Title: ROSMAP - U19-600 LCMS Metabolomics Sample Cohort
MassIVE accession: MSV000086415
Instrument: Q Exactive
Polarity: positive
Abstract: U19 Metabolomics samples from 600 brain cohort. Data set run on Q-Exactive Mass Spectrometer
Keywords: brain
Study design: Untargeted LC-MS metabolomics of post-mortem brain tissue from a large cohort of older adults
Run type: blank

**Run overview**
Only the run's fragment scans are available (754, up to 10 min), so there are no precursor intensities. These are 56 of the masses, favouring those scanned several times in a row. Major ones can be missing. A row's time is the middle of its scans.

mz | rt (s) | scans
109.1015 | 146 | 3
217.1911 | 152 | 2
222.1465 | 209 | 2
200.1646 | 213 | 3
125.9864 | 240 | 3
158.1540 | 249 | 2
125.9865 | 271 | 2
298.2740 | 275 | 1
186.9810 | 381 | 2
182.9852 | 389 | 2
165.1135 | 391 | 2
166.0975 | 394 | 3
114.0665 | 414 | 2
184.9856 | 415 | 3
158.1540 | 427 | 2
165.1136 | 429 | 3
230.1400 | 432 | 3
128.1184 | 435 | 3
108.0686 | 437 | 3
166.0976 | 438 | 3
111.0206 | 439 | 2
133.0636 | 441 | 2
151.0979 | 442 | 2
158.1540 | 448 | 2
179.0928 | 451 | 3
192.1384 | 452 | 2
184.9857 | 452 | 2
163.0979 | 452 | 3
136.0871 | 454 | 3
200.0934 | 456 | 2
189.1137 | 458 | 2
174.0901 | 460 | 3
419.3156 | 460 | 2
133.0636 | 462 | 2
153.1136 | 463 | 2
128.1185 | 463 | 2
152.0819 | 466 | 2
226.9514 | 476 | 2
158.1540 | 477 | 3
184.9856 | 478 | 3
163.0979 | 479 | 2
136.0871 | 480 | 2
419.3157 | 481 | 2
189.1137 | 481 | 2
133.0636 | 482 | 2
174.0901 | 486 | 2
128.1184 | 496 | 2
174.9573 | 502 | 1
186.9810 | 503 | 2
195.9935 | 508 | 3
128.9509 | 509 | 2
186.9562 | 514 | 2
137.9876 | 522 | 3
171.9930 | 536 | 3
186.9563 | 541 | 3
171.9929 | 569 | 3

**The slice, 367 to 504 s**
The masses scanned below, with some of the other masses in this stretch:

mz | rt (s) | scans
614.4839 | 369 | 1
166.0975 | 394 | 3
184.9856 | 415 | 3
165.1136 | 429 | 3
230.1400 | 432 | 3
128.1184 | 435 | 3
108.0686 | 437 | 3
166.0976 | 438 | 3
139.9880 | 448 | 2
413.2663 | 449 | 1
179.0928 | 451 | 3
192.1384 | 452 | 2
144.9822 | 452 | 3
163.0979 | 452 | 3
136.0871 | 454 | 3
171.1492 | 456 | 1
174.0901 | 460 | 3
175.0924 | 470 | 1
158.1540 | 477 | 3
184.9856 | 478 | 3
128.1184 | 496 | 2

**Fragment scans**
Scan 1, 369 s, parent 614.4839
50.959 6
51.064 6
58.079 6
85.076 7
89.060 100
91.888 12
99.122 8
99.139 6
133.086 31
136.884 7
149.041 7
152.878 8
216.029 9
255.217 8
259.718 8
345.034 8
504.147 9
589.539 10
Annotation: [M+NH4]+ of C31H64O10; a weak lead is CCCCCCCCCCCCCOCCOCCOCCOCCOCCOCCOCCOCCOCCO or something close to it.
Assigned peaks: 89.060 C4H9O2+; 133.086 C6H13O3+
Candidates for C31H64O10 [M+NH4]+, with the chance of each: 0.16 CCCCCCCCCCCCCOCCOCCOCCOCCOCCOCCOCCOCCOCCO; 0.05 CCCCCCCOCCOCCOCCOCCOCCOCCOCCOCCOCCOCCCCCC; 0.04 CCCCCCCCOCCOCCOCCOCCOCCOCCOCCOCCOCCOCCCCC; 0.75 none of these

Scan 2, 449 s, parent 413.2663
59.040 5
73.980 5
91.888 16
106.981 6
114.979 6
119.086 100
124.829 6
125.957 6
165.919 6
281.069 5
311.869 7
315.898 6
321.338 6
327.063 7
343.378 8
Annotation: C24H38NaO4+; most likely C24H38O4 as [M+Na]+. No structure assigned. Class: Benzene and substituted derivatives. A better scan would help confirm this.
Assigned peaks: 119.086 C9H11+

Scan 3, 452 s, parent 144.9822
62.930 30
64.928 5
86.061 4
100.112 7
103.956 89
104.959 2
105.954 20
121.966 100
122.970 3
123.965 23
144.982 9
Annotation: Likely inorganic or metal-containing ion.

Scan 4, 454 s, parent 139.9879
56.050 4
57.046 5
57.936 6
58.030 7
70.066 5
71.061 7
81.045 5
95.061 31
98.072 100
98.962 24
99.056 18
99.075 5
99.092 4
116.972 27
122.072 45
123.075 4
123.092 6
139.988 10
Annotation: Likely inorganic or metal-containing ion. A better scan would help confirm this.

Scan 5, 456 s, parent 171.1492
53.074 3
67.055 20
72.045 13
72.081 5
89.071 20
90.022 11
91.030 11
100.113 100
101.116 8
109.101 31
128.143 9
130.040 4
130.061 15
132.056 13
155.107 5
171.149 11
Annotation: C9H19N2O+; most likely C9H18N2O as [M+H]+. No structure assigned.
Assigned peaks: 67.055 C5H7+; 72.045 C3H6NO+ (C6H13N lost); 72.081 C4H10N+ (C5H9NO lost); 89.071 C3H9N2O+ (C6H10 lost); 100.113 C6H14N+ (C3H5NO lost); 109.101 C8H13+ (CH6N2O lost); 128.143 C8H18N+ (HNCO lost); 171.149 C9H19N2O+ (precursor)

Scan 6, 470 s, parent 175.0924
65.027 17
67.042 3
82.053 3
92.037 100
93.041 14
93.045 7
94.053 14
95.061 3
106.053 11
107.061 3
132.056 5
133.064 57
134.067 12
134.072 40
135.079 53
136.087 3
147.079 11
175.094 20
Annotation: Formula: undetermined. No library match.

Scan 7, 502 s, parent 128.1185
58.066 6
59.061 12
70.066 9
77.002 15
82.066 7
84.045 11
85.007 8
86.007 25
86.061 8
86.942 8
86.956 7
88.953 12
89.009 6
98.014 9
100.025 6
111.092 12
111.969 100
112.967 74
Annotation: Tentative composition C6H14N3+. Much of the strong signal is not assigned to this ion.

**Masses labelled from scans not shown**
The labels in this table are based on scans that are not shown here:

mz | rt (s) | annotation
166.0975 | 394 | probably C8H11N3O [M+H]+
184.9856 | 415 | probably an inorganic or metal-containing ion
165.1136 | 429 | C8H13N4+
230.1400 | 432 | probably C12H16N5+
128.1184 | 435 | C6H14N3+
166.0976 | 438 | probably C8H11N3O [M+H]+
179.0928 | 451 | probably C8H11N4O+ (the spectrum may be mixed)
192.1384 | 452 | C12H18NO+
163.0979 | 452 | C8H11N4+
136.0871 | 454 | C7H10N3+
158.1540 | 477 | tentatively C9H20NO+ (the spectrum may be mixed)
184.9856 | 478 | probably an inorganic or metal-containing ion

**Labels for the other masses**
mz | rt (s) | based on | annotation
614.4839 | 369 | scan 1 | tentatively CCCCCCCCCCCCCOCCOCCOCCOCCOCCOCCOCCOCCOCCO or an isomer, C31H64O10 [M+NH4]+, usually a lab contaminant
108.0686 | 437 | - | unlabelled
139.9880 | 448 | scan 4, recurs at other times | probably an inorganic or metal-containing ion (perhaps background, or a peak's tail)
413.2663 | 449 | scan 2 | probably C24H38O4 [M+Na]+
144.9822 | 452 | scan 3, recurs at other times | probably an inorganic or metal-containing ion (perhaps background, or a peak's tail)
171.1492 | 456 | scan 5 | probably C9H18N2O [M+H]+
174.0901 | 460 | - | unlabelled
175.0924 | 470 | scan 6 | unlabelled
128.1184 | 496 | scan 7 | tentatively C6H14N3+ (the spectrum may be mixed)